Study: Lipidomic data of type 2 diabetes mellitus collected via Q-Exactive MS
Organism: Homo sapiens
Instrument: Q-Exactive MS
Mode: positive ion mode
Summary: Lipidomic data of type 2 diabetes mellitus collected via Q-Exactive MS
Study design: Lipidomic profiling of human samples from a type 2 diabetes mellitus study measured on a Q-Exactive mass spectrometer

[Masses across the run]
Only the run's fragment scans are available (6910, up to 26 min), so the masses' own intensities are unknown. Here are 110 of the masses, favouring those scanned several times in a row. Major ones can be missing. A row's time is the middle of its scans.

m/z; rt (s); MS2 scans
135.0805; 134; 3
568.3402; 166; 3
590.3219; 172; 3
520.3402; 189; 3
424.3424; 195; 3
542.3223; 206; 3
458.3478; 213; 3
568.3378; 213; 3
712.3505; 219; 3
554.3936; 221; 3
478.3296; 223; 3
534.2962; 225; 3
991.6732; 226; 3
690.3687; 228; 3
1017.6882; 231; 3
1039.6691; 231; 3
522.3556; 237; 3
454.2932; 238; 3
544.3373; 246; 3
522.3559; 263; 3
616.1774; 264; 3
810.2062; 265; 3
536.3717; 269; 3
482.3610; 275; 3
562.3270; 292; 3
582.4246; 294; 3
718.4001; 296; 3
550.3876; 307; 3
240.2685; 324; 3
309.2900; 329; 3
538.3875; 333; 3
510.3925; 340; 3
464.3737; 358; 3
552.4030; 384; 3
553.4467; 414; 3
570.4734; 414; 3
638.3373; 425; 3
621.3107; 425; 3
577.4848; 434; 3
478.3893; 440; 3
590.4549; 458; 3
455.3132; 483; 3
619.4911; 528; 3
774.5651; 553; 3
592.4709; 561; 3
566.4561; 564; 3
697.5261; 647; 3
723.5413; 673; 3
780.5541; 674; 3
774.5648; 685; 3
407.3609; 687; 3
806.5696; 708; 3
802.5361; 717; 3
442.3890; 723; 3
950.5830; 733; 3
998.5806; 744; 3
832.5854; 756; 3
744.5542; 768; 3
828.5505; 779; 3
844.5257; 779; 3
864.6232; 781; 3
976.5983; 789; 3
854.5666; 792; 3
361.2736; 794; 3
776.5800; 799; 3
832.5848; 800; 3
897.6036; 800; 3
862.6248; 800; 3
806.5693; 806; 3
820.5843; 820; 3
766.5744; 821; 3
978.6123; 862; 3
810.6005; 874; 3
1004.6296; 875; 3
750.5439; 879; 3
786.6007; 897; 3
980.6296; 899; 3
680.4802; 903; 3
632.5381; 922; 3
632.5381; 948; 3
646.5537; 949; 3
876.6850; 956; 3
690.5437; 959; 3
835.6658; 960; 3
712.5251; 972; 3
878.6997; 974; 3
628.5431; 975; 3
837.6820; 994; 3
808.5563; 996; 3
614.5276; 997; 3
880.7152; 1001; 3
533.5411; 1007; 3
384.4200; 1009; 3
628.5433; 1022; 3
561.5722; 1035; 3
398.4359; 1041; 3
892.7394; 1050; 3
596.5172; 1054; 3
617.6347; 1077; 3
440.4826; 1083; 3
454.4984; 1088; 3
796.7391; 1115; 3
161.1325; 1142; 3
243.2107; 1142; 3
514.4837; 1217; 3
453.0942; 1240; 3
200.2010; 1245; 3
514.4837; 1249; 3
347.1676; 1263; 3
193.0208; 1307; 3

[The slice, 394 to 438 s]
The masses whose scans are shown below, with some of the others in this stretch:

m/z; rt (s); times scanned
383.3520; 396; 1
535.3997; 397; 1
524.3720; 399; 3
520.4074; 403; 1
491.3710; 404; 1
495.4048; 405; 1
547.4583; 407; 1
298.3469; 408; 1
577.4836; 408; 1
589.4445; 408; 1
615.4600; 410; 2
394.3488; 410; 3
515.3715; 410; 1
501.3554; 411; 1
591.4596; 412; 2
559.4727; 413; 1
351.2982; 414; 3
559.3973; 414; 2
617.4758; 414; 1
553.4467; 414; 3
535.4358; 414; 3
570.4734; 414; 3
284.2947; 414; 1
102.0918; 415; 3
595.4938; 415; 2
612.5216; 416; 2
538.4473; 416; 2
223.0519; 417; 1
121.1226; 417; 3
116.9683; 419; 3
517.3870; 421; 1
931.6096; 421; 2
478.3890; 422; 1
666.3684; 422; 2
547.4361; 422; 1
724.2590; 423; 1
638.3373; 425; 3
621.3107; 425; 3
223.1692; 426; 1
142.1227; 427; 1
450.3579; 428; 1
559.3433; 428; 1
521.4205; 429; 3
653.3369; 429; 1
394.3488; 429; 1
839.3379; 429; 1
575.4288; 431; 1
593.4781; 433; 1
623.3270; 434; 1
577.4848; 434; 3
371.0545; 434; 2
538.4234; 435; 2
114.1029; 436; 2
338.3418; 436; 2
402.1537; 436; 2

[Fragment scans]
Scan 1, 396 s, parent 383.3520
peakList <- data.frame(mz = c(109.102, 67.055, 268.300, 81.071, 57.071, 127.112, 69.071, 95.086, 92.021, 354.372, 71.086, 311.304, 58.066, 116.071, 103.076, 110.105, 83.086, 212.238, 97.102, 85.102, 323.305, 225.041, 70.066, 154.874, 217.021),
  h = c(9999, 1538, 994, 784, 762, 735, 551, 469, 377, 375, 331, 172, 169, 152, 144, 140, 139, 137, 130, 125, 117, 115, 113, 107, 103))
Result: Likely formula C24H46O3 ([M+H]+, ion C24H47O3+). Confidence 0.94.
Peak assignments:
  57.071: C4H9+
  67.055: C5H7+
  69.071: C5H9+
  81.071: C6H9+
  95.086: C7H11+
  109.102: C8H13+
  127.112: C8H15O+

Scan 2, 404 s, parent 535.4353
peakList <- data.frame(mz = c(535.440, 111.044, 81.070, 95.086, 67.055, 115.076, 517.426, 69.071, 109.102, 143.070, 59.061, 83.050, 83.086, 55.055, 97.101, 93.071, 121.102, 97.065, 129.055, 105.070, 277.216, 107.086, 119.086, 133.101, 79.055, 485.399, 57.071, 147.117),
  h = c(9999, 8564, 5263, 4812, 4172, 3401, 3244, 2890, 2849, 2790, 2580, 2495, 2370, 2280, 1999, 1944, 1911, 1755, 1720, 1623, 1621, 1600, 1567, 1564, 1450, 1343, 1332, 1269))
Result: Formula only (level 4): ion C33H59O5+; adduct uncertain.
Peak assignments:
  55.055: C4H7+
  57.071: C4H9+
  67.055: C5H7+
  69.071: C5H9+
  79.055: C6H7+
  81.070: C6H9+
  83.050: C5H7O+
  83.086: C6H11+
  93.071: C7H9+
  95.086: C7H11+
  97.065: C6H9O+
  97.101: C7H13+
  105.070: C8H9+
  107.086: C8H11+
  109.102: C8H13+
  111.044: C6H7O2+
  115.076: C6H11O2+
  119.086: C9H11+
  121.102: C9H13+
  129.055: C6H9O3+
  133.101: C10H13+
  143.070: C7H11O3+
  147.117: C11H15+
  277.216: C18H29O2+
  517.426: C33H57O4+ (loss of H2O)
  535.440: C33H59O5+ precursor

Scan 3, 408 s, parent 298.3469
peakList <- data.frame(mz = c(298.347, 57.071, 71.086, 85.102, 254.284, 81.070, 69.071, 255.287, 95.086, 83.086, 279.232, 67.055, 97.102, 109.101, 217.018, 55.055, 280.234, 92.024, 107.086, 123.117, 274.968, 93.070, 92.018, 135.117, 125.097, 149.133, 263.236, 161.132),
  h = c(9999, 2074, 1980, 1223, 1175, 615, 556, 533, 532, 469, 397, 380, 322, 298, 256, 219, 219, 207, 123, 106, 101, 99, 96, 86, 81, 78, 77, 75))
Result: Ion formula C20H44N+; adduct and structure open. Confidence 0.96.
Peak assignments:
  55.055: C4H7+
  57.071: C4H9+
  69.071: C5H9+
  71.086: C5H11+
  83.086: C6H11+
  85.102: C6H13+
  97.102: C7H13+
  298.347: C20H44N+ precursor

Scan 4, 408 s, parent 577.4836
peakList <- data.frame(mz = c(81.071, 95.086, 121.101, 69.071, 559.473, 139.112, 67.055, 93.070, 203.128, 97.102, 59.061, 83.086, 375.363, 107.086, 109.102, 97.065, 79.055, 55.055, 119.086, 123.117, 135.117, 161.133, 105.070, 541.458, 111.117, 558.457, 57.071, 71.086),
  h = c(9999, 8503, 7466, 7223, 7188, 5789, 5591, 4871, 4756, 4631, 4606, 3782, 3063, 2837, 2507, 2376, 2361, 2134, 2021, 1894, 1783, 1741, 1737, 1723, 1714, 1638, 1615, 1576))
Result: Ion formula C36H65O5+; adduct and structure open. Confidence 0.94. Class: Fatty Acyls.
Peak assignments:
  55.055: C4H7+
  57.071: C4H9+
  67.055: C5H7+
  69.071: C5H9+
  71.086: C5H11+
  79.055: C6H7+
  81.071: C6H9+
  83.086: C6H11+
  93.070: C7H9+
  95.086: C7H11+
  97.065: C6H9O+
  97.102: C7H13+
  105.070: C8H9+
  107.086: C8H11+
  109.102: C8H13+
  111.117: C8H15+
  119.086: C9H11+
  121.101: C9H13+
  123.117: C9H15+
  135.117: C10H15+
  139.112: C9H15O+
  161.133: C12H17+
  203.128: C10H19O4+
  375.363: C26H47O+
  559.473: C36H63O4+ (loss of H2O)

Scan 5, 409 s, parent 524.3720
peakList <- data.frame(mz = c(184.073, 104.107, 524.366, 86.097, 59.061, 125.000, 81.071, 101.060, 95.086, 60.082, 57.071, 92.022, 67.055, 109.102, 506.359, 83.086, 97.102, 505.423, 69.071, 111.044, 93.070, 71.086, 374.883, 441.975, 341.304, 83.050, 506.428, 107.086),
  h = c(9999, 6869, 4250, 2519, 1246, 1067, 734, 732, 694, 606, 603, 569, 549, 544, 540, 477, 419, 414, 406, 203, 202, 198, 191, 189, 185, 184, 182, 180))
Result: lysophosphatidylcholine; LPC 18:0; C26H54NO7P; [M+H]+.
Peak assignments:
  57.071: C4H9+
  60.082: C3H10N+
  67.055: C5H7+
  69.071: C5H9+
  81.071: C6H9+
  83.086: C6H11+
  86.097: C5H12N+
  95.086: C7H11+
  97.102: C7H13+
  101.060: C5H9O2+
  104.107: C5H14NO+
  109.102: C8H13+
  125.000: C2H6O4P+
  184.073: C5H15NO4P+

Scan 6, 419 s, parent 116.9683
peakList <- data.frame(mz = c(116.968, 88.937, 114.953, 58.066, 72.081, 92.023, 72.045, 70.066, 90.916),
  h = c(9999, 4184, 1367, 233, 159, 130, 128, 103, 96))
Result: Reads as inorganic or metal-containing ion. Confidence 0.80.

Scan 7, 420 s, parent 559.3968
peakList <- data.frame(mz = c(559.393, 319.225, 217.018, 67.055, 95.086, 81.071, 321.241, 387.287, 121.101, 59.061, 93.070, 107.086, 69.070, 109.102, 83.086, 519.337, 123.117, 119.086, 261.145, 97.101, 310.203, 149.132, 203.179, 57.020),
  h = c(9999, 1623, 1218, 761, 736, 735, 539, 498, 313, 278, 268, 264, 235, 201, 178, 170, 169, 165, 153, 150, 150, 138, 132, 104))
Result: By mass alone: 123.117 C9H15+, 121.101 C9H13+, 119.086 C9H11+, 109.102 C8H13+, 107.086 C8H11+, 97.101 C7H13+, 95.086 C7H11+, 93.070 C7H9+, 83.086 C6H11+, 81.071 C6H9+, 69.070 C5H9+, 67.055 C5H7+, 59.061 C2H7N2+.

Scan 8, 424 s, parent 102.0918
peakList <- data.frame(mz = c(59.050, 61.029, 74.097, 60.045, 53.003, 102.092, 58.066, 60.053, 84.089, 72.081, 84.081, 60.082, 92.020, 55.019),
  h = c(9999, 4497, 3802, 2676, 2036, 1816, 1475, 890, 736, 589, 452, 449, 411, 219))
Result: Best ion formula, uncertain: C5H12NO+. Possibly formed in the source. Confidence 0.90.
Peak assignments:
  58.066: C3H8N+ (loss of C2H4O)
  59.050: C3H7O+ (loss of C2H5N)
  60.045: C2H6NO+ (loss of C3H6)
  60.082: C3H10N+ (loss of C2H2O)
  72.081: C4H10N+ (loss of CH2O)
  74.097: C4H12N+ (loss of CO)
  84.081: C5H10N+ (loss of H2O)
  102.092: C5H12NO+ precursor

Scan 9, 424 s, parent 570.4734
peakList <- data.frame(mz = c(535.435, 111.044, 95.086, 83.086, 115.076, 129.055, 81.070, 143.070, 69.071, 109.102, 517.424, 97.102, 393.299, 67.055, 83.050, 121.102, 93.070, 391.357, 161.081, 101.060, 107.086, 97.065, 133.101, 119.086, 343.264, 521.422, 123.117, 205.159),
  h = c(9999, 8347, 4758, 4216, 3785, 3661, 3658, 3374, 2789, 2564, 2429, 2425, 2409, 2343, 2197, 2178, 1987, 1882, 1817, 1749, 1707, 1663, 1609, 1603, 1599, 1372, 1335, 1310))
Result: By mass alone: 133.101 C10H13+, 129.055 C6H9O3+, 123.117 C9H15+, 121.102 C9H13+, 119.086 C9H11+, 115.076 C6H11O2+, 111.044 C6H7O2+, 109.102 C8H13+, 107.086 C8H11+, 101.060 C5H9O2+, 97.102 C7H13+, 97.065 C6H9O+, 95.086 C7H11+, 93.070 C7H9+, 83.086 C6H11+, 83.050 C5H7O+, 81.070 C6H9+, 69.071 C5H9+, 67.055 C5H7+.

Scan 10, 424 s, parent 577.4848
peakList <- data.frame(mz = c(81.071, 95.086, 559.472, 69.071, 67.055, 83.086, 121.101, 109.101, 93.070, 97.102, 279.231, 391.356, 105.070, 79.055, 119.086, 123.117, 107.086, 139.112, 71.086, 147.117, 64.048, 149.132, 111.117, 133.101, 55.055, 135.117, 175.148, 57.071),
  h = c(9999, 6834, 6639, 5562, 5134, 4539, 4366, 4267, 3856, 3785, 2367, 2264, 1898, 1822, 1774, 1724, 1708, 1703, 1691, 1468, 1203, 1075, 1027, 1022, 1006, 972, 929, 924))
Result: A weak lead: FA 36:3;O4, C36H66O6, [M+H-H2O]+. Confidence 0.65.
Peak assignments:
  55.055: C4H7+
  57.071: C4H9+
  67.055: C5H7+
  69.071: C5H9+
  71.086: C5H11+
  79.055: C6H7+
  81.071: C6H9+
  83.086: C6H11+
  93.070: C7H9+
  95.086: C7H11+
  97.102: C7H13+
  105.070: C8H9+
  107.086: C8H11+
  109.101: C8H13+
  111.117: C8H15+
  119.086: C9H11+
  121.101: C9H13+
  123.117: C9H15+
  133.101: C10H13+
  135.117: C10H15+
  139.112: C9H15O+
  147.117: C11H15+
  149.132: C11H17+
  175.148: C13H19+

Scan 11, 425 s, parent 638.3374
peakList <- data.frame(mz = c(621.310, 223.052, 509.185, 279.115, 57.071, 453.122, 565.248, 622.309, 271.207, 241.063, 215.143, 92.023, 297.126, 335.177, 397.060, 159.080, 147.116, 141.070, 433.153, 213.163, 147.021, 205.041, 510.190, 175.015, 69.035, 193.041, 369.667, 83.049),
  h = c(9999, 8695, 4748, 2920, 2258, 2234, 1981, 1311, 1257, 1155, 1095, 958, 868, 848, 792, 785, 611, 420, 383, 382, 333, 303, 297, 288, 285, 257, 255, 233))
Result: Ion formula C33H54NO7P2+; adduct and structure open.

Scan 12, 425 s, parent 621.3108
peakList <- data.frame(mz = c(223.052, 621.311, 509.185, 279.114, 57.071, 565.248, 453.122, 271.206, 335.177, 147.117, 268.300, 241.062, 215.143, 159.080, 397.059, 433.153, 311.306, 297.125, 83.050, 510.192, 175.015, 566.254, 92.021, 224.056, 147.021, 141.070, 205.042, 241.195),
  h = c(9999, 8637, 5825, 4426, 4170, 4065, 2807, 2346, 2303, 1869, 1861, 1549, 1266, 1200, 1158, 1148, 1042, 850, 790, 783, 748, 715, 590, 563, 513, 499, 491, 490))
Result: Likely formula C33H50O7P2 ([M+H]+, ion C33H51O7P2+).

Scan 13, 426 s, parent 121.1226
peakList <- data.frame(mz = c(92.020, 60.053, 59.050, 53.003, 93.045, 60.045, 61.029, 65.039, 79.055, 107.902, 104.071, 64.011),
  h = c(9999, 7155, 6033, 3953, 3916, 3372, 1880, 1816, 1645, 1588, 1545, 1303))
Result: Unknown.

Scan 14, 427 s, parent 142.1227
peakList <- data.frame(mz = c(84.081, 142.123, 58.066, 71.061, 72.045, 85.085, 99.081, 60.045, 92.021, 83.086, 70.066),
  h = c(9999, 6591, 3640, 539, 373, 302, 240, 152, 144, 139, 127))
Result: Likely formula C8H15NO ([M+H]+, ion C8H16NO+). Confidence 0.72.
Peak assignments:
  58.066: C3H8N+ (loss of C5H8O)
  84.081: C5H10N+ (loss of C3H6O)
  142.123: C8H16NO+ precursor

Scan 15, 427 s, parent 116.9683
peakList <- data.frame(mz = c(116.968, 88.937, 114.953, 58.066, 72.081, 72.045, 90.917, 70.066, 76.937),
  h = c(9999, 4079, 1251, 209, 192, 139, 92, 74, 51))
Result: Reads as inorganic or metal-containing ion. Confidence 0.80.

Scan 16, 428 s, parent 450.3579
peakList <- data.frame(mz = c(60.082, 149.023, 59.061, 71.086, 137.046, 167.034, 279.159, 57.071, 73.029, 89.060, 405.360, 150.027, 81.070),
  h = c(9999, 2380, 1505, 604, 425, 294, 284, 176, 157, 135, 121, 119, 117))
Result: Best ion formula, uncertain: C27H48NO4+. This ion alone may not settle the call. Confidence 0.76.
Peak assignments:
  71.086: C5H11+
  149.023: C8H5O3+

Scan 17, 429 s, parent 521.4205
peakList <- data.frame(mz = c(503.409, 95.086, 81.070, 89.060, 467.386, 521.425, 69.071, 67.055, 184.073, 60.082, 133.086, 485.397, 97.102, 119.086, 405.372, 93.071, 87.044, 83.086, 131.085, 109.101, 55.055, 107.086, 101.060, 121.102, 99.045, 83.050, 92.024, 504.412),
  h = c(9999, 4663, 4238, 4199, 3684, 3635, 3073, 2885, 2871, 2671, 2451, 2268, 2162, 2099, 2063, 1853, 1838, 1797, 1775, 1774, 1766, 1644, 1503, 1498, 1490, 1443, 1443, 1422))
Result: Best ion formula, uncertain: C32H57O5+. A better scan would help confirm this. Confidence 0.68.
Peak assignments:
  55.055: C4H7+
  67.055: C5H7+
  69.071: C5H9+
  81.070: C6H9+
  83.050: C5H7O+
  83.086: C6H11+
  87.044: C4H7O2+
  93.071: C7H9+
  95.086: C7H11+
  97.102: C7H13+
  99.045: C5H7O2+
  101.060: C5H9O2+
  107.086: C8H11+
  109.101: C8H13+
  119.086: C9H11+
  121.102: C9H13+
  131.085: C10H11+
  521.425: C32H57O5+ precursor

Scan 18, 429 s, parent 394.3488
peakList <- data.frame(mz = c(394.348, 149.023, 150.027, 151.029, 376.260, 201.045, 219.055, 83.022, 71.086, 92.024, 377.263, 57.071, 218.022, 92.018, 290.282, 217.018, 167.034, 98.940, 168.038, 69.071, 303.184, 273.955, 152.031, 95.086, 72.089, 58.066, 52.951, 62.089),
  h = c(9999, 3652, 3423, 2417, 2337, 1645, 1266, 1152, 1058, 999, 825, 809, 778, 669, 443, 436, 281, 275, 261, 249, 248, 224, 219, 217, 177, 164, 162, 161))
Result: By mass alone: 149.023 C8H5O3+, 95.086 C7H11+, 92.024 C4H2N3+, 71.086 C5H11+, 57.071 C4H9+. Often a marker: 149.023 (phthalate); isomers are possible.

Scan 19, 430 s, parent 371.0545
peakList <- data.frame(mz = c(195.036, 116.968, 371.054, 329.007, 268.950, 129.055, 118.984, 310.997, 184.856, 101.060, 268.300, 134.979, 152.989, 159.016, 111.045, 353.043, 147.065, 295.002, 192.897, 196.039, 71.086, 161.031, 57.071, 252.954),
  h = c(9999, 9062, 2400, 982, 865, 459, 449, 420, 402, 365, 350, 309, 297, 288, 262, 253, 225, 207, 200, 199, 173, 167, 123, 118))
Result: Reads as metal adduct ion. Confidence 0.78.

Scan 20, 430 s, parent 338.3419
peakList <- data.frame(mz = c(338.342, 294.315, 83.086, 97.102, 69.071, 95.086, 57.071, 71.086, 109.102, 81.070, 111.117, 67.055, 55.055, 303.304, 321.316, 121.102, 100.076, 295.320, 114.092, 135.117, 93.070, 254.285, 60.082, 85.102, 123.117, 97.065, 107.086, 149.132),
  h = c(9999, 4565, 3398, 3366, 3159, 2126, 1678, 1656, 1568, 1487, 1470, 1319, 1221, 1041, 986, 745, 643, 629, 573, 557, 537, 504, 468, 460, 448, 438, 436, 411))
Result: A weak lead: FA 22:1 amide, C22H43NO, [M+H]+. Confidence 0.56.
Peak assignments:
  55.055: C4H7+
  57.071: C4H9+
  60.082: C3H10N+
  67.055: C5H7+
  69.071: C5H9+
  71.086: C5H11+
  81.070: C6H9+
  83.086: C6H11+
  85.102: C6H13+
  93.070: C7H9+
  95.086: C7H11+
  97.065: C6H9O+
  97.102: C7H13+
  100.076: C5H10NO+
  107.086: C8H11+
  109.102: C8H13+
  111.117: C8H15+
  114.092: C6H12NO+
  121.102: C9H13+
  123.117: C9H15+
  135.117: C10H15+
  149.132: C11H17+
  254.285: C17H36N+ (loss of C5H8O)
  321.316: C22H41O+ (loss of NH3)
  338.342: C22H44NO+ precursor

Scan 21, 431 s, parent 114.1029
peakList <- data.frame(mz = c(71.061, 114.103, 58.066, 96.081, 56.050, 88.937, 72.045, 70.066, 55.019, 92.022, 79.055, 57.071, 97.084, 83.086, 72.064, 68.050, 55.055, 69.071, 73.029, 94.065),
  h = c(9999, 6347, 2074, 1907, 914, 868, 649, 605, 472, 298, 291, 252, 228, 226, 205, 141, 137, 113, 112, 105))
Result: Likely formula C5H11N3 ([M+H]+, ion C5H12N3+). Confidence 0.73.
Peak assignments:
  56.050: C3H6N+ (loss of C2H6N2)
  58.066: C3H8N+ (loss of C2H4N2)
  70.066: C4H8N+ (loss of CH4N2)
  71.061: C3H7N2+ (loss of C2H5N)
  114.103: C5H12N3+ precursor

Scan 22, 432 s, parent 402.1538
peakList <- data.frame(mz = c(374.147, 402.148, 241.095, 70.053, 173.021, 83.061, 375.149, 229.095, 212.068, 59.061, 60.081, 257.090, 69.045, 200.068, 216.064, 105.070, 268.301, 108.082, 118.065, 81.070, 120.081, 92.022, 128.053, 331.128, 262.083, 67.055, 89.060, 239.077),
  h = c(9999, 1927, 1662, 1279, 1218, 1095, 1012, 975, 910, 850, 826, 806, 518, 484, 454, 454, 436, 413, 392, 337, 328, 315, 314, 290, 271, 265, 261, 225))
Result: By mass alone: 83.061 C4H7N2+, 69.045 C3H5N2+, 60.081 C3H10N+, 59.061 C2H7N2+.

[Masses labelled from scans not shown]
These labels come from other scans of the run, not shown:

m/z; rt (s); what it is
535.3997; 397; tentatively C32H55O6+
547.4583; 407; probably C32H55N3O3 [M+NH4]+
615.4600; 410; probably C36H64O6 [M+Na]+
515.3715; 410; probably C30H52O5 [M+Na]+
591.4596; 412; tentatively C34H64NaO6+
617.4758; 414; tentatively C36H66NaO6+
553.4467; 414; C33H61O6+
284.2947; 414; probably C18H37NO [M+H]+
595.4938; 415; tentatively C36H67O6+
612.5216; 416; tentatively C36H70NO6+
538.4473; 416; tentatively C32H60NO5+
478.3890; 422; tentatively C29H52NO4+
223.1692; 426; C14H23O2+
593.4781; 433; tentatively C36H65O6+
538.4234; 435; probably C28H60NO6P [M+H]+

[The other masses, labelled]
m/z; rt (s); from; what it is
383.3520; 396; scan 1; probably C24H46O3 [M+H]+
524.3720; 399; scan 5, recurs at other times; LPC 18:0, C26H54NO7P [M+H]+ (perhaps background, or a peak's tail)
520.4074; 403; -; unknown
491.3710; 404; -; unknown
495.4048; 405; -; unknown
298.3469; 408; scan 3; C20H44N+
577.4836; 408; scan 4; C36H65O5+
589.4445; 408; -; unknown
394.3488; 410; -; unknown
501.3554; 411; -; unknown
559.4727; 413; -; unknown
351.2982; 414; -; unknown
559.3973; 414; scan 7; unknown
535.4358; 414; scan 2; C33H59O5+
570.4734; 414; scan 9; unknown
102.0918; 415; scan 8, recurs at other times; tentatively C5H12NO+ (perhaps background, or a peak's tail)
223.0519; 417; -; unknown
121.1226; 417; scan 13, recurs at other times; unknown (perhaps background, or a peak's tail)
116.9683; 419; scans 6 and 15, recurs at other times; probably an inorganic or metal-containing ion (perhaps background, or a peak's tail)
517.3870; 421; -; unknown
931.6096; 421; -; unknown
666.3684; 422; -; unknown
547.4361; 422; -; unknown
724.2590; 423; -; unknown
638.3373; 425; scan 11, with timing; probably [M+NH4]+ of the molecule that gives 621.3107 (C33H50O7P2)
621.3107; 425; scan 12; probably C33H50O7P2 [M+H]+
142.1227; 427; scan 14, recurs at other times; probably C8H15NO [M+H]+ (perhaps background, or a peak's tail)
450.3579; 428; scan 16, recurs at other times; tentatively C27H48NO4+ (perhaps background, or a peak's tail)
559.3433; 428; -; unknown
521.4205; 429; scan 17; tentatively C32H57O5+
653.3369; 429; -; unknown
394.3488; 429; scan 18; unknown
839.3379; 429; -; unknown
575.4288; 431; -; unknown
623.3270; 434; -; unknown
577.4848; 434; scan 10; tentatively FA 36:3;O4, C36H66O6 [M+H-H2O]+
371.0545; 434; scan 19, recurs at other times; probably a metal adduct ion (perhaps background, or a peak's tail)
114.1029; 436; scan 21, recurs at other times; probably C5H11N3 [M+H]+ (perhaps background, or a peak's tail)
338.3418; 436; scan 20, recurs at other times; tentatively FA 22:1 amide, C22H43NO [M+H]+, usually a lab contaminant (perhaps background, or a peak's tail)
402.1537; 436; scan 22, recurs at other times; unknown (perhaps background, or a peak's tail)

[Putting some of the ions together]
- At 425 s, 2 masses probably come from one molecule, C33H50O7P2: 621.3107 [M+H]+ and 638.3373 [M+NH4]+.